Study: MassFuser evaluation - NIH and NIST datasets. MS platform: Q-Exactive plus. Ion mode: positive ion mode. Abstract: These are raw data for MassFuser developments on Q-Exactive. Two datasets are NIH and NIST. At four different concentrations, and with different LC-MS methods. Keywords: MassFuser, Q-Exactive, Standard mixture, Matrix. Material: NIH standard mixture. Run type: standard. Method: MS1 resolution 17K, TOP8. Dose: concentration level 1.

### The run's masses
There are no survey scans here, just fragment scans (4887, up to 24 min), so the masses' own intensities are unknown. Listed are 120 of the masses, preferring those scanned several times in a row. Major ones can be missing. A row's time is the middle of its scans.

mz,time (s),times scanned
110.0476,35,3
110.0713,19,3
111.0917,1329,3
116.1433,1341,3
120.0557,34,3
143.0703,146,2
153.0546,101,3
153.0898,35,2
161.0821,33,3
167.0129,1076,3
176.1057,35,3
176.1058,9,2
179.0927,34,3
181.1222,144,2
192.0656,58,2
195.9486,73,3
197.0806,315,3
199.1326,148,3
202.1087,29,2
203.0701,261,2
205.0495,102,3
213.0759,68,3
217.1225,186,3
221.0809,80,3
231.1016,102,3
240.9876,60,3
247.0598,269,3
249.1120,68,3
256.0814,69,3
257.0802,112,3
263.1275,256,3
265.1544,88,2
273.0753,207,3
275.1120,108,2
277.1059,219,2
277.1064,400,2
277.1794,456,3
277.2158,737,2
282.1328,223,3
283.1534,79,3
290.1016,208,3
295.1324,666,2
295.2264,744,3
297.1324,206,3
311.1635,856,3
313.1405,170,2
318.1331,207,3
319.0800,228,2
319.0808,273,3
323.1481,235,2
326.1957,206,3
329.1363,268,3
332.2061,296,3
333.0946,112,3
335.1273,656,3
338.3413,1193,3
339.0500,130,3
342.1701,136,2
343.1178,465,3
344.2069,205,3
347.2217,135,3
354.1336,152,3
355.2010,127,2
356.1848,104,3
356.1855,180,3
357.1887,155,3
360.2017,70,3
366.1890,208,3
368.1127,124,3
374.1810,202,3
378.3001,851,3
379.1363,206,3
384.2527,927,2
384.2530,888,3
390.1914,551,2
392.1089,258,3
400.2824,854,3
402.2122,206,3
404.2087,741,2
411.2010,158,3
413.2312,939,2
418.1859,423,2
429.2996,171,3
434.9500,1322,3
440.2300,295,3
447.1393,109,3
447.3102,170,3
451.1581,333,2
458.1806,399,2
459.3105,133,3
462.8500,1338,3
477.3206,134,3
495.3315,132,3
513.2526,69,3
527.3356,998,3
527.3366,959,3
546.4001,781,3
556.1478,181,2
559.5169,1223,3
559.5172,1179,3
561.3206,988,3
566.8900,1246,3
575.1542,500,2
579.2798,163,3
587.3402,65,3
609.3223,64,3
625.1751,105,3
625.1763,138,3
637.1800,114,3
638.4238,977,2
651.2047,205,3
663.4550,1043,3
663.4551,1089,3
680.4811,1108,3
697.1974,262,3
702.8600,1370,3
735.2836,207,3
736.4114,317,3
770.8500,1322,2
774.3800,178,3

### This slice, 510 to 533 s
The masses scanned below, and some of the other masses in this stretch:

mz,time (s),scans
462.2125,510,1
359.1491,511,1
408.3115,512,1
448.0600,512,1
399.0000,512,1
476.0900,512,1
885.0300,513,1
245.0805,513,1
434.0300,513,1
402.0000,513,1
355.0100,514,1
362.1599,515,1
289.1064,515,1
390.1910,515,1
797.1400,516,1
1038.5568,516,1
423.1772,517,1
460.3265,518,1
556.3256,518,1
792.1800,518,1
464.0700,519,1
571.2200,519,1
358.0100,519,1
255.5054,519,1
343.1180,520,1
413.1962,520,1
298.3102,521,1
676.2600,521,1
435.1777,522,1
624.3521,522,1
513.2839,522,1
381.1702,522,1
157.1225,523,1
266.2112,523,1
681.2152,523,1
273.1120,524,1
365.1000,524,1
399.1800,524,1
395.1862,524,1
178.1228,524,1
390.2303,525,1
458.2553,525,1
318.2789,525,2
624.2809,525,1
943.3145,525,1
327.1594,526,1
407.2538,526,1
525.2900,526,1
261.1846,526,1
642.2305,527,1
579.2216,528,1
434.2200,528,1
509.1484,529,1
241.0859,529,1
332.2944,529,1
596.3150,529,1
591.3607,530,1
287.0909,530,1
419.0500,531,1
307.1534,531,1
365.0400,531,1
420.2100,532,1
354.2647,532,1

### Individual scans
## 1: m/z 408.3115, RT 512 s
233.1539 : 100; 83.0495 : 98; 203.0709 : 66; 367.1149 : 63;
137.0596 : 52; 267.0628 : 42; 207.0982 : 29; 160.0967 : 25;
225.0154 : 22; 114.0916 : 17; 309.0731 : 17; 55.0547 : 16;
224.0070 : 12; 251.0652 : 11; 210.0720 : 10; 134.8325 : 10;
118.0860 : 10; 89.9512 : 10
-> Tentative composition C24H42NO4+. Confidence 0.82.
Fragment ions:
233.1539 C15H21O2+ (loss of C9H21NO2)
203.0709 C12H11O3+
160.0967 C7H14NO3+
137.0596 C8H9O2+
118.0860 C5H12NO2+
114.0916 C6H12NO+
83.0495 C5H7O+
55.0547 C4H7+

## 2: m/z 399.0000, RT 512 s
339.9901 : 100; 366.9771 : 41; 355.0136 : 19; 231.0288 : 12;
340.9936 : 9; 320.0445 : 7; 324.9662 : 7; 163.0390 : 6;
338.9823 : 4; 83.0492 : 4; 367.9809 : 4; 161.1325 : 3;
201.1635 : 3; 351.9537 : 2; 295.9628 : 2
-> Formula candidates: C15H11O11S+ 0.12.

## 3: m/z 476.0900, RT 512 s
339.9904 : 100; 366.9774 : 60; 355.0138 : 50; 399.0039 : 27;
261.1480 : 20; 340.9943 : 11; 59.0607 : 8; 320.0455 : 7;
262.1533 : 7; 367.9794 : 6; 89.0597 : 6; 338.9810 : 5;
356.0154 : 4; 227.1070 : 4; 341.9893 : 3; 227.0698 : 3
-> Ion C20H24Cl2NO8+, likely [M+NH4]+ of C20H20Cl2O8; structure open. Confidence 0.90.
Fragment ions:
399.0039 C17H13Cl2O7+
355.0138 C16H13Cl2O5+ (loss of C4H11NO3)
339.9904 C15H10Cl2O5+•
320.0455 C13H16Cl2NO4+ (loss of C7H8O4)
261.1480 C16H21O3+
89.0597 C4H9O2+
Ranked candidates for C20H20Cl2O8 [M+NH4]+:
CCCOC(=O)c1c(O)c(Cl)c(C)c(Cl)c1Oc1c(OC)cc(O)cc1C(=O)OC (in silico) 18%
something else 82%

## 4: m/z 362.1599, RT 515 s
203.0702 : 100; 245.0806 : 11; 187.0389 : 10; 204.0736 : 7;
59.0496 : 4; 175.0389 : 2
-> Lasepitin, C19H20O6, [M+NH4]+, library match (level 2). SMILES CC=C(C)C(=O)OC1c2c(ccc3ccc(=O)oc23)OC(C)(C)C1O.
Fragment ions:
245.0806 C14H13O4+ (loss of C5H11NO2)
203.0702 C12H11O3+ (loss of C7H13NO3)
187.0389 C11H7O3+ (loss of C8H17NO3)
175.0389 C10H7O3+ (loss of C9H17NO3)
59.0496 C3H7O+

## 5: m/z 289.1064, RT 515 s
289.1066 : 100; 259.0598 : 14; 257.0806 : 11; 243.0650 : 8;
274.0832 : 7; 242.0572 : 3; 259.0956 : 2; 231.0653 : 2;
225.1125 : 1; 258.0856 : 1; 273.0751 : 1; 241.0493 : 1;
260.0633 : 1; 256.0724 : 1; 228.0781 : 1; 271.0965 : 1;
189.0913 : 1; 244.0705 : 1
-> 5,10-dimethoxy-2,2-dimethylpyrano[3,2-g]chromen-8-one, C16H16O5, [M+H]+, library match (level 2). SMILES COc1c2c(c(OC)c3oc(=O)ccc13)OC(C)(C)C=C2.
Fragment ions:
289.1066 C16H17O5+ (precursor)
274.0832 C15H14O5+•
273.0751 C15H13O5+ (loss of CH4)
271.0965 C16H15O4+ (loss of H2O)
259.0956 C15H15O4+ (loss of CH2O)
259.0598 C14H11O5+ (loss of C2H6)
257.0806 C15H13O4+ (loss of CH4O)
243.0650 C14H11O4+ (loss of C2H6O)
242.0572 C14H10O4+•
241.0493 C14H9O4+
231.0653 C13H11O4+ (loss of C3H6O)

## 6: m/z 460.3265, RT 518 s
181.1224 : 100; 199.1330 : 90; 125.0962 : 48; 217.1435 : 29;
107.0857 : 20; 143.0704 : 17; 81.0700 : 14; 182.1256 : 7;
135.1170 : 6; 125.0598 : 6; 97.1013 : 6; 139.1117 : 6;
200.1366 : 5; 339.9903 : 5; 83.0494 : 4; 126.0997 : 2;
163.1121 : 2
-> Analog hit: Bonactin | CCC(O)CC1CCC(C(C)C(=O)OC(C)CC2CCC(C(C)C(=O)O)O2)O1 | [M+NH4]+ | delta +42.0470 | +C3H6. Formula C24H42O7, [M+NH4]+. Treat the relationship as a lead only.
Fragment ions:
217.1435 C11H21O4+
199.1330 C11H19O3+
181.1224 C11H17O2+
163.1121 C11H15O+
143.0704 C7H11O3+
139.1117 C9H15O+
135.1170 C10H15+
125.0962 C8H13O+
125.0598 C7H9O2+
107.0857 C8H11+
97.1013 C7H13+
83.0494 C5H7O+
81.0700 C6H9+

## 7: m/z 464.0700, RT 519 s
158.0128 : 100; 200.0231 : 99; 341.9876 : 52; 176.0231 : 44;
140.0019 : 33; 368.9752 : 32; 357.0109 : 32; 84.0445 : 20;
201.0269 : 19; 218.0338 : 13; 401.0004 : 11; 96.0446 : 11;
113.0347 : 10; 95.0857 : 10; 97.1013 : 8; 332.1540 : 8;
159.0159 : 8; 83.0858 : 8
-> Formula candidates: C15H19N3O12P+ 0.10. By mass alone: 113.0347 C4H5N2O2+, 97.1013 C7H13+, 96.0446 C5H6NO+, 95.0857 C7H11+, 84.0445 C4H6NO+, 83.0858 C6H11+. Often a marker: 84.0445 (glutamate or glutamine fragment); isomers are possible.

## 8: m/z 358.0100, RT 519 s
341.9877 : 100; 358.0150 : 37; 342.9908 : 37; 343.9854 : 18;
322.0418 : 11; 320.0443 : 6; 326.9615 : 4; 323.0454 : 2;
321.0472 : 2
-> Reads as inorganic or metal-containing ion. Confidence 0.80.

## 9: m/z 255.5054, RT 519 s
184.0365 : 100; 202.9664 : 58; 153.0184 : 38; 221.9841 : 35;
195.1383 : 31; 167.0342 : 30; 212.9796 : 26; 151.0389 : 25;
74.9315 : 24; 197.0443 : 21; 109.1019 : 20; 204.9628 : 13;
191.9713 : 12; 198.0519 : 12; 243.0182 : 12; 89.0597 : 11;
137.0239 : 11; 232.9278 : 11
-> Unknown.

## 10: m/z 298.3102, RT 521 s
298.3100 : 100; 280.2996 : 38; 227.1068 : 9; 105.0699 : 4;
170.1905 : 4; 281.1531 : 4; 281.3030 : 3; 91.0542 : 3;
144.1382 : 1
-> Ion C19H40NO+, likely [M+H]+ of C19H39NO; structure open. Confidence 0.85.
Fragment ions:
298.3100 C19H40NO+ (precursor)
280.2996 C19H38N+ (loss of H2O)
170.1905 C11H24N+ (loss of C8H16O)

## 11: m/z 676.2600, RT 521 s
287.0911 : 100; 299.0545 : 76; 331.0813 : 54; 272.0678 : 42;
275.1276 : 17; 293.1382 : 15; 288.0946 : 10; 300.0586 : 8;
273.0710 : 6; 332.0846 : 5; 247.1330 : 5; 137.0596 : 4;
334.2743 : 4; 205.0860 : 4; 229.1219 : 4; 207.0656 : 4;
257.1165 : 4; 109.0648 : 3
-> Ion C33H42NO14+, likely [M+NH4]+ of C33H38O14; structure open. Confidence 0.95. Class: Benzene and substituted derivatives.
Fragment ions:
331.0813 C17H15O7+
299.0545 C16H11O6+
293.1382 C16H21O5+
287.0911 C16H15O5+
275.1276 C16H19O4+
272.0678 C15H12O5+•
247.1330 C15H19O3+
137.0596 C8H9O2+

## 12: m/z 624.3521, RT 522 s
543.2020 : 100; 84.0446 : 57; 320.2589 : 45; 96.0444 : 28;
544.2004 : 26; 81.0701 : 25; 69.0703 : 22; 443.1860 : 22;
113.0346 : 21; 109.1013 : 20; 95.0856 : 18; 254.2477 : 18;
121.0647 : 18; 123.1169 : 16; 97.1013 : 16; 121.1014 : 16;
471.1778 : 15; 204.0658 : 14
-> By mass alone: 123.1169 C9H15+, 121.1014 C9H13+, 113.0346 C4H5N2O2+, 109.1013 C8H13+, 97.1013 C7H13+, 95.0856 C7H11+, 84.0446 C4H6NO+, 81.0701 C6H9+, 69.0703 C5H9+. Often a marker: 84.0446 (glutamate or glutamine fragment); isomers are possible.

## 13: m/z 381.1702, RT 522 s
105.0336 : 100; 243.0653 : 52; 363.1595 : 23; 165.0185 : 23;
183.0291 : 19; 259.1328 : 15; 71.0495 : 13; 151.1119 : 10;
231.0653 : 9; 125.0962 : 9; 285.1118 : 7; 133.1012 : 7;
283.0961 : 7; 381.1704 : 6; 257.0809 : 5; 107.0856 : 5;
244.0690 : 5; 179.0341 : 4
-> Ion formula C23H25O5+; adduct and structure open. Confidence 0.99. Class: Benzene and substituted derivatives.
Fragment ions:
381.1704 C23H25O5+ (precursor)
363.1595 C23H23O4+ (loss of H2O)
285.1118 C17H17O4+ (loss of C6H8O)
283.0961 C17H15O4+ (loss of C6H10O)
259.1328 C16H19O3+ (loss of C7H6O2)
257.0809 C15H13O4+ (loss of C8H12O)
243.0653 C14H11O4+ (loss of C9H14O)
231.0653 C13H11O4+ (loss of C10H14O)
183.0291 C8H7O5+ (loss of C15H18)
179.0341 C9H7O4+
165.0185 C8H5O4+
151.1119 C10H15O+
133.1012 C10H13+
125.0962 C8H13O+
107.0856 C8H11+
105.0336 C7H5O+
71.0495 C4H7O+

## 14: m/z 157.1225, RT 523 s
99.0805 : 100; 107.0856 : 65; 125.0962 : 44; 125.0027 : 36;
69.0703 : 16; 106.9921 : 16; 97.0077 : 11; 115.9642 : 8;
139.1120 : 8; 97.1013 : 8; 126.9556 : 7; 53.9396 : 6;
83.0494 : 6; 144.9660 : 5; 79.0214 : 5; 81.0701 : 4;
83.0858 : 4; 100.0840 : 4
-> Ion formula C9H17O2+; adduct and structure open. Confidence 1.00.
Fragment ions:
139.1120 C9H15O+ (loss of H2O)
125.0962 C8H13O+ (loss of CH4O)
107.0856 C8H11+
99.0805 C6H11O+ (loss of C3H6O)
97.1013 C7H13+ (loss of C2H4O2)
83.0858 C6H11+ (loss of C3H6O2)
83.0494 C5H7O+ (loss of C4H10O)
81.0701 C6H9+ (loss of C3H8O2)
69.0703 C5H9+ (loss of C4H8O2)

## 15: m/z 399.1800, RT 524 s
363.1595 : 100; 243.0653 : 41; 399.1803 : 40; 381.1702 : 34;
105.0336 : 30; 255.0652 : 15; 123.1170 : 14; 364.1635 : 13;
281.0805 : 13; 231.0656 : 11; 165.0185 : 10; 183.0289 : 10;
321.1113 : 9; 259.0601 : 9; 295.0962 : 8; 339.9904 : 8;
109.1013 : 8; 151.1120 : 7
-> Ion formula C23H27O6+; adduct and structure open. Confidence 1.00.
Fragment ions:
399.1803 C23H27O6+ (precursor)
381.1702 C23H25O5+ (loss of H2O)
363.1595 C23H23O4+ (loss of 2 H2O)
321.1113 C20H17O4+
295.0962 C18H15O4+ (loss of C5H12O2)
281.0805 C17H13O4+ (loss of C6H14O2)
259.0601 C14H11O5+ (loss of C9H16O)
255.0652 C15H11O4+ (loss of C8H16O2)
243.0653 C14H11O4+ (loss of C9H16O2)
231.0656 C13H11O4+ (loss of C10H16O2)
183.0289 C8H7O5+
165.0185 C8H5O4+
151.1120 C10H15O+
123.1170 C9H15+
109.1013 C8H13+
105.0336 C7H5O+

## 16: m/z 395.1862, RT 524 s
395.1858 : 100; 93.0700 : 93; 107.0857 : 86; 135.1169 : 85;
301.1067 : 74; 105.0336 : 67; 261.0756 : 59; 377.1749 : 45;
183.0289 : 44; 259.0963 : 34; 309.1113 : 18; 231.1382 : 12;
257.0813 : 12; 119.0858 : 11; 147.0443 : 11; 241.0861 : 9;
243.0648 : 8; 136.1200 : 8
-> Ion formula C24H27O5+; adduct and structure open. Confidence 0.94.
Fragment ions:
395.1858 C24H27O5+ (precursor)
377.1749 C24H25O4+ (loss of H2O)
309.1113 C19H17O4+ (loss of C5H10O)
301.1067 C17H17O5+ (loss of C7H10)
261.0756 C14H13O5+ (loss of C10H14)
259.0963 C15H15O4+ (loss of C9H12O)
257.0813 C15H13O4+ (loss of C9H14O)
243.0648 C14H11O4+ (loss of C10H16O)
241.0861 C15H13O3+ (loss of C9H14O2)
231.1382 C15H19O2+ (loss of C9H8O3)
183.0289 C8H7O5+
147.0443 C9H7O2+
135.1169 C10H15+
119.0858 C9H11+
107.0857 C8H11+
105.0336 C7H5O+
93.0700 C7H9+

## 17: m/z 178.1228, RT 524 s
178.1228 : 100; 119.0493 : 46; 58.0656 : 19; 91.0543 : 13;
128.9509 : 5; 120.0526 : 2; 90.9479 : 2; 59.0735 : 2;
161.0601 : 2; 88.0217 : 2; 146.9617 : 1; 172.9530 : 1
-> Ion formula C11H16NO+; adduct and structure open. Confidence 1.00.
Fragment ions:
178.1228 C11H16NO+ (precursor)
119.0493 C8H7O+ (loss of C3H9N)
91.0543 C7H7+ (loss of C4H9NO)
58.0656 C3H8N+ (loss of C8H8O)
Ranked candidates for C11H16NO [M]+:
(3-formylphenyl)methyl-trimethylazanium, C[N+](C)(C)Cc1cccc(C=O)c1 34%
(2-formylphenyl)methyl-trimethylazanium, C[N+](C)(C)Cc1ccccc1C=O 27%
trimethyl(phenacyl)azanium, C[N+](C)(C)CC(=O)c1ccccc1 16%
(4-formylphenyl)methyl-trimethylazanium, C[N+](C)(C)Cc1ccc(C=O)cc1 4%
something else 19%

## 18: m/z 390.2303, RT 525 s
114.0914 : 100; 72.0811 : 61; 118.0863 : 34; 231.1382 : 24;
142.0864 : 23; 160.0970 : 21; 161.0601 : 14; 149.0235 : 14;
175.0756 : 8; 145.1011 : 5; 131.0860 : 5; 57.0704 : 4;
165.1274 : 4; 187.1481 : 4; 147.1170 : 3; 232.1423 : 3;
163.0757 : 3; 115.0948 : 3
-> Ion formula C22H32NO5+; adduct and structure open. Confidence 1.00.
Fragment ions:
231.1382 C15H19O2+ (loss of C7H13NO3)
187.1481 C14H19+
175.0756 C11H11O2+
165.1274 C11H17O+
161.0601 C10H9O2+
160.0970 C7H14NO3+
149.0235 C8H5O3+
145.1011 C11H13+
142.0864 C7H12NO2+
131.0860 C10H11+
118.0863 C5H12NO2+
114.0914 C6H12NO+
72.0811 C4H10N+
57.0704 C4H9+

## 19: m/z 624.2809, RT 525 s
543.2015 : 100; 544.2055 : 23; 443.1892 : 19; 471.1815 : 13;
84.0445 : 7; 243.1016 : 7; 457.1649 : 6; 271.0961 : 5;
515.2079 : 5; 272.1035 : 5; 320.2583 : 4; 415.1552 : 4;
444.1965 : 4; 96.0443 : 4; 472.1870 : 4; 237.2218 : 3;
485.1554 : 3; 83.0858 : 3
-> Ion C34H42NO10+, likely [M+NH4]+ of C34H38O10; structure open. Confidence 0.90.
Fragment ions:
543.2015 C32H31O8+
515.2079 C31H31O7+
443.1892 C21H31O10+ (loss of C13H11N)
320.2583 C20H34NO2+
271.0961 C16H15O4+
243.1016 C15H15O3+

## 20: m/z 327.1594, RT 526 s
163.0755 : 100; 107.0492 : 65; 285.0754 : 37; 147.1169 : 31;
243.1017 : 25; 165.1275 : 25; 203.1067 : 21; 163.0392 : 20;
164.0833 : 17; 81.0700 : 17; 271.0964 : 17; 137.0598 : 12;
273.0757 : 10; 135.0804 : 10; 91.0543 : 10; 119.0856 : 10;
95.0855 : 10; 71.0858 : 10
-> Ion formula C20H23O4+; adduct and structure open. Confidence 1.00. Class: Dibenzylbutane lignans.
Fragment ions:
271.0964 C16H15O4+ (loss of C4H8)
243.1017 C15H15O3+ (loss of C5H8O)
203.1067 C13H15O2+ (loss of C7H8O2)
165.1275 C11H17O+ (loss of C9H6O3)
164.0833 C10H12O2+•
163.0755 C10H11O2+ (loss of C10H12O2)
163.0392 C9H7O3+ (loss of C11H16O)
147.1169 C11H15+ (loss of C9H8O4)
137.0598 C8H9O2+ (loss of C12H14O2)
135.0804 C9H11O+ (loss of C11H12O3)
119.0856 C9H11+
107.0492 C7H7O+
95.0855 C7H11+
91.0543 C7H7+
81.0700 C6H9+
71.0858 C5H11+

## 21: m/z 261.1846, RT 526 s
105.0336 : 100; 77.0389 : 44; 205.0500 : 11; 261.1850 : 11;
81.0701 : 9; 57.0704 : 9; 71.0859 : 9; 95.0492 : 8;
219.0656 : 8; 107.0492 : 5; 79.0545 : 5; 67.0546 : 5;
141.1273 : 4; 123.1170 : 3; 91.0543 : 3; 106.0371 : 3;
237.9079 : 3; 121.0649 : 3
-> [M+H]+ of C17H24O2; best candidate, uncertain: 1-phenylundecane-1,3-dione, CCCCCCCCC(=O)CC(=O)c1ccccc1. Confidence 0.50.
Fragment ions:
261.1850 C17H25O2+ (precursor)
107.0492 C7H7O+ (loss of C10H18O)
105.0336 C7H5O+ (loss of C10H20O)
95.0492 C6H7O+ (loss of C11H18O)
81.0701 C6H9+ (loss of C11H16O2)
79.0545 C6H7+ (loss of C11H18O2)
77.0389 C6H5+ (loss of C11H20O2)
71.0859 C5H11+ (loss of C12H14O2)
67.0546 C5H7+ (loss of C12H18O2)
57.0704 C4H9+
Ranked candidates for C17H24O2 [M+H]+:
1-phenylundecane-1,3-dione, CCCCCCCCC(=O)CC(=O)c1ccccc1 50%
9-methyl-1-phenyldecane-1,3-dione, CC(C)CCCCCC(=O)CC(=O)c1ccccc1 3%
something else 47%

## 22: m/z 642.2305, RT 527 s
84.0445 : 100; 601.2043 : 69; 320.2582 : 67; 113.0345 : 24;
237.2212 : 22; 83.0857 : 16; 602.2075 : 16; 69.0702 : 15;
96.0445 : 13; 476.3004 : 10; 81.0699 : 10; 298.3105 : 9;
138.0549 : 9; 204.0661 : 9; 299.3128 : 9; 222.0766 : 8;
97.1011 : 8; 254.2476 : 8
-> By mass alone: 113.0345 C4H5N2O2+, 97.1011 C7H13+, 96.0445 C5H6NO+, 84.0445 C4H6NO+, 83.0857 C6H11+, 81.0699 C6H9+, 69.0702 C5H9+. Often a marker: 84.0445 (glutamate or glutamine fragment); isomers are possible.

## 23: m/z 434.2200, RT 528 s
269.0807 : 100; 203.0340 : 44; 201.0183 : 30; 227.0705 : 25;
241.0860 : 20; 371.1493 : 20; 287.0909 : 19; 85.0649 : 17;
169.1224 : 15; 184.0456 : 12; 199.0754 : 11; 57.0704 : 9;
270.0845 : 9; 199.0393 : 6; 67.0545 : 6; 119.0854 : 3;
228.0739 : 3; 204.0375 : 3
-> Ion C23H32NO7+, likely [M+NH4]+ of C23H28O7; structure open. Confidence 0.94. Class: Coumarins and derivatives.
Fragment ions:
371.1493 C21H23O6+
287.0909 C16H15O5+ (loss of C7H17NO2)
241.0860 C15H13O3+ (loss of C8H19NO4)
227.0705 C14H11O3+
203.0340 C11H7O4+
199.0754 C13H11O2+
199.0393 C12H7O3+
184.0456 C4H10NO7+
169.1224 C10H17O2+
85.0649 C5H9O+
67.0545 C5H7+
57.0704 C4H9+
Ranked candidates for C23H28O7 [M+NH4]+:
CCOC(C)(C)C(COc1c2occc2cc2ccc(=O)oc12)OC(=O)CC(C)C (in silico) 17%
something else 83%

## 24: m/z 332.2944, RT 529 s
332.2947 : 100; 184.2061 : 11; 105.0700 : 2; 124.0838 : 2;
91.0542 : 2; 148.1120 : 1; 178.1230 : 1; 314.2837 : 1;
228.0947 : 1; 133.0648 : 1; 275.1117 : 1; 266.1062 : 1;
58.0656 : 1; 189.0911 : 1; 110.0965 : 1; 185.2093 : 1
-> Ion formula C22H38NO+; adduct and structure open. Confidence 0.98.
Fragment ions:
332.2947 C22H38NO+ (precursor)
314.2837 C22H36N+ (loss of H2O)
184.2061 C12H26N+ (loss of C10H12O)
178.1230 C11H16NO+ (loss of C11H22)
148.1120 C10H14N+ (loss of C12H24O)
133.0648 C9H9O+ (loss of C13H29N)
110.0965 C7H12N+
105.0700 C8H9+
91.0542 C7H7+
58.0656 C3H8N+
Ranked candidates for C22H37NO [M+H]+:
1-methyl-5-nonyl-2-(2-phenylethyl)pyrrolidin-3-ol, CCCCCCCCCC1CC(O)C(CCc2ccccc2)N1C 19%
CCCCCCCCCCC1CC(O)C(Cc2ccccc2)N1C (in silico) 13%
something else 68%

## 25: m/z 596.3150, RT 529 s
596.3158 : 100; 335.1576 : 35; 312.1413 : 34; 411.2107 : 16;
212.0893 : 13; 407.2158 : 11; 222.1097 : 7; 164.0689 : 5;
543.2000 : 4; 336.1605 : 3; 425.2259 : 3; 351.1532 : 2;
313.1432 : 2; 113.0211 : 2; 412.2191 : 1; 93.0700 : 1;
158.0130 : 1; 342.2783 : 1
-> Ion C27H47N3NaO10+, likely [M+Na]+ of C27H47N3O10; structure open. Confidence 0.98. Class: Peptidomimetics.
Fragment ions:
596.3158 C27H47N3NaO10+ (precursor)
335.1576 C15H24N2NaO5+
212.0893 C8H15NNaO4+
164.0689 C7H11NNaO2+
113.0211 C3H6NaO3+
Ranked candidates for C27H47N3O10 [M+Na]+:
COC(=O)C(NC(=O)C(C)OC(=O)C(NC(=O)C(OC(=O)C(NC(=O)C(C)O)C(C)C)C(C)C)C(C)C)C(C)C (in silico) 15%
CC(C)CC(NC(=O)C(C)OC(=O)C(NC(=O)C(OC(=O)C(NC(=O)C(C)O)C(C)C)C(C)C)C(C)C)C(=O)O (in silico) 4%
something else 81%

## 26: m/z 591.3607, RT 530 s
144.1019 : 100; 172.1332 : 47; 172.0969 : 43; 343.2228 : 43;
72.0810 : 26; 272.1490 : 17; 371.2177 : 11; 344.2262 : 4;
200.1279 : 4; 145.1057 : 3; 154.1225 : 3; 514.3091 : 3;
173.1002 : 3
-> Comes out with scan 25, and the two masses fit one molecule, C27H47N3O10, as [M+Na]+ there and [M+NH4]+ here. That would make the ion C27H51N4O10+.
Fragment ions:
371.2177 C18H31N2O6+
343.2228 C17H31N2O5+
272.1490 C13H22NO5+
172.1332 C9H18NO2+
172.0969 C8H14NO3+
144.1019 C7H14NO2+
72.0810 C4H10N+

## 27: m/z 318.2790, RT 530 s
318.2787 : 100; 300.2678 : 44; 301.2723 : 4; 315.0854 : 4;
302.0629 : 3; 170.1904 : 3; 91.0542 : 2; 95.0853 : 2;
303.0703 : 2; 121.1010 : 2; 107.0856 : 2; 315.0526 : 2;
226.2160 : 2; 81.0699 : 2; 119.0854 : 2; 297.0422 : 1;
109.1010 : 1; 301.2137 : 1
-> Ion formula C21H36NO+; adduct and structure open. Confidence 1.00.
Fragment ions:
318.2787 C21H36NO+ (precursor)
300.2678 C21H34N+ (loss of H2O)
170.1904 C11H24N+ (loss of C10H12O)
121.1010 C9H13+ (loss of C12H23NO)
107.0856 C8H11+
95.0853 C7H11+
91.0542 C7H7+

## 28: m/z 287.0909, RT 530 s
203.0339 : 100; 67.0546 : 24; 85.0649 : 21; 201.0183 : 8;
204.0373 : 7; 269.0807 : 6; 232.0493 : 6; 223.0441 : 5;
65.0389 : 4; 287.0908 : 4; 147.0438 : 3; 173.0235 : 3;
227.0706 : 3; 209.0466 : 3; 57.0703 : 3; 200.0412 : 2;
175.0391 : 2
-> Ion formula C16H15O5+; adduct and structure open. Confidence 1.00. Class: Coumarins and derivatives.
Fragment ions:
287.0908 C16H15O5+ (precursor)
269.0807 C16H13O4+ (loss of H2O)
203.0339 C11H7O4+ (loss of C5H8O)
85.0649 C5H9O+
67.0546 C5H7+
65.0389 C5H5+

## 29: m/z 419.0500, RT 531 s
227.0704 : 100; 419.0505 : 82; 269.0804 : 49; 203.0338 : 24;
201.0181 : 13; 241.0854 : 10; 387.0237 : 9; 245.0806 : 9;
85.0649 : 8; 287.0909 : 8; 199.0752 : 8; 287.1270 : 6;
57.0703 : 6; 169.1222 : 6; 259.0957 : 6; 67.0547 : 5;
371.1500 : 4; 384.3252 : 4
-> Formula candidates: C17H17NaO9P+ 0.19; C18H17ClNaO8+ 0.10. By mass alone: 85.0649 C5H9O+, 57.0703 C4H9+.

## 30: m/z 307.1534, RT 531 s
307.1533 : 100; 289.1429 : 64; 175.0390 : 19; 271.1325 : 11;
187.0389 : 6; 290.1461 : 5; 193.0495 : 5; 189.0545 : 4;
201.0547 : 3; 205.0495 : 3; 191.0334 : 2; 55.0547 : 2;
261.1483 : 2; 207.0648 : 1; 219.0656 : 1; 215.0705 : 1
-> Ion C17H23O5+, likely [M+H]+ of C17H22O5; structure open. Confidence 0.94.
Fragment ions:
307.1533 C17H23O5+ (precursor)
289.1429 C17H21O4+ (loss of H2O)
271.1325 C17H19O3+ (loss of 2 H2O)
205.0495 C11H9O4+ (loss of C6H14O)
193.0495 C10H9O4+ (loss of C7H14O)
189.0545 C11H9O3+ (loss of C6H14O2)
175.0390 C10H7O3+ (loss of C7H16O2)

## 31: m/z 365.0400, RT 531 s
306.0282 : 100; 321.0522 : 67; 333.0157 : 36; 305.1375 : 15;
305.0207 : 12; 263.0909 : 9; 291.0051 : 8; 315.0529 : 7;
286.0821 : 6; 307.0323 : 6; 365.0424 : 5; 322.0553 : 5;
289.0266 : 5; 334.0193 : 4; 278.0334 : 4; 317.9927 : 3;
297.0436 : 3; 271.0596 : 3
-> Ion C17H14ClO7+, likely [M+H]+ of C17H13ClO7; structure open. Confidence 0.72.
Fragment ions:
365.0424 C17H14ClO7+ (precursor)
333.0157 C16H10ClO6+ (loss of CH4O)
321.0522 C16H14ClO5+ (loss of CO2)
306.0282 C15H11ClO5+•
305.0207 C15H10ClO5+ (loss of C2H4O2)
291.0051 C14H8ClO5+ (loss of C3H6O2)
289.0266 C15H10ClO4+ (loss of C2H4O3)
Ranked candidates for C17H13ClO7 [M+H]+:
COC(=O)C1=CC(=O)C=C(OC)C12Oc1c(Cl)c(C)cc(O)c1C2=O 9%
COC(=O)C1=CC(=O)C=C(OC)C12Oc1cc(C)c(Cl)c(O)c1C2=O 4%
something else 87%

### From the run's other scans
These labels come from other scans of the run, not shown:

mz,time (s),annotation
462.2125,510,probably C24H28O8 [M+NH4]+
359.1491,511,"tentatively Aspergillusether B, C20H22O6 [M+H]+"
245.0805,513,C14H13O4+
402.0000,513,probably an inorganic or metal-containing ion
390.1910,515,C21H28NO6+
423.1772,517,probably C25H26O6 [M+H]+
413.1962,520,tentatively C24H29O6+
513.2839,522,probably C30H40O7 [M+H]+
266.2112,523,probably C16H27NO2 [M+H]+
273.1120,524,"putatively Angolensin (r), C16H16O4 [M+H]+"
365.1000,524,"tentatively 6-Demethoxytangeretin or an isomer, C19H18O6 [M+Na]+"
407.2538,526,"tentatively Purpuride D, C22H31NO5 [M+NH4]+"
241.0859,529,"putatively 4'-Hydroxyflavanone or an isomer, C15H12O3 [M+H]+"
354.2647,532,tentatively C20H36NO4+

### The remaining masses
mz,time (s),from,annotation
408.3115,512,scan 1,tentatively C24H42NO4+
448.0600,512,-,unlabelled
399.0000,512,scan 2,unlabelled
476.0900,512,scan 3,probably C20H20Cl2O8 [M+NH4]+
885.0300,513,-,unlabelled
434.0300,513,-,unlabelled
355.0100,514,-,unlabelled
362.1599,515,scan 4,"putatively Lasepitin, C19H20O6 [M+NH4]+"
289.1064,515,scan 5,"putatively 5,10-dimethoxy-2,2-dimethylpyrano[3,2-g]chromen-8-one, C16H16O5 [M+H]+"
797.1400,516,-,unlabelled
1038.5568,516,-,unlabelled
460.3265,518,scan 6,probably C24H42O7 [M+NH4]+
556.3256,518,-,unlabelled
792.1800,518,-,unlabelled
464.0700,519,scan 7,unlabelled
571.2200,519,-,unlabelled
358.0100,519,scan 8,probably an inorganic or metal-containing ion
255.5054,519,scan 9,unlabelled
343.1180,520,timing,probably [M+H]+ of the molecule that gives 365.1000 (tentatively 6-Demethoxytangeretin or an isomer)
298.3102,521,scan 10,probably C19H39NO [M+H]+
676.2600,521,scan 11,probably C33H38O14 [M+NH4]+
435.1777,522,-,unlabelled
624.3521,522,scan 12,unlabelled
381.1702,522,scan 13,C23H25O5+
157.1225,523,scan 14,C9H17O2+
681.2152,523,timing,probably [M+Na]+ of the molecule that gives 676.2600 (C33H38O14)
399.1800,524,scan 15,C23H27O6+
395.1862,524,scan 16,C24H27O5+
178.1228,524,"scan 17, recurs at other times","C11H16NO+ (perhaps background, or a peak's tail)"
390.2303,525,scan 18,C22H32NO5+
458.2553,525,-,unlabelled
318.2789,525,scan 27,C21H36NO+
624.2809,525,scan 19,probably C34H38O10 [M+NH4]+
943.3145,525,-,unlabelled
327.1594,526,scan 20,C20H23O4+
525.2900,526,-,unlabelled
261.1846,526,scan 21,"tentatively 1-phenylundecane-1,3-dione, C17H24O2 [M+H]+"
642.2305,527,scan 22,unlabelled
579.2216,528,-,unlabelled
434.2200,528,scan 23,probably C23H28O7 [M+NH4]+
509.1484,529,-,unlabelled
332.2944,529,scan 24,C22H38NO+
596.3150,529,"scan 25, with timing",probably [M+Na]+ of the molecule that gives 591.3607 (C27H47N3O10)
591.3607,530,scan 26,probably C27H47N3O10 [M+NH4]+
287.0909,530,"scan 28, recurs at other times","C16H15O5+ (perhaps background, or a peak's tail)"
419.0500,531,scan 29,unlabelled
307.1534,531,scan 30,probably C17H22O5 [M+H]+
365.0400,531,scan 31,probably C17H13ClO7 [M+H]+
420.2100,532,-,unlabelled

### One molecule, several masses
- At 521 s, 2 masses probably come from one molecule, C33H38O14: 676.2600 [M+NH4]+ and 681.2152 [M+Na]+.
- At 524 s, 2 masses probably come from one molecule, tentatively 6-Demethoxytangeretin or an isomer (C19H18O6): 365.1000 [M+Na]+ and 343.1180 [M+H]+.
- At 530 s, 2 masses probably come from one molecule, C27H47N3O10: 591.3607 [M+NH4]+ and 596.3150 [M+Na]+.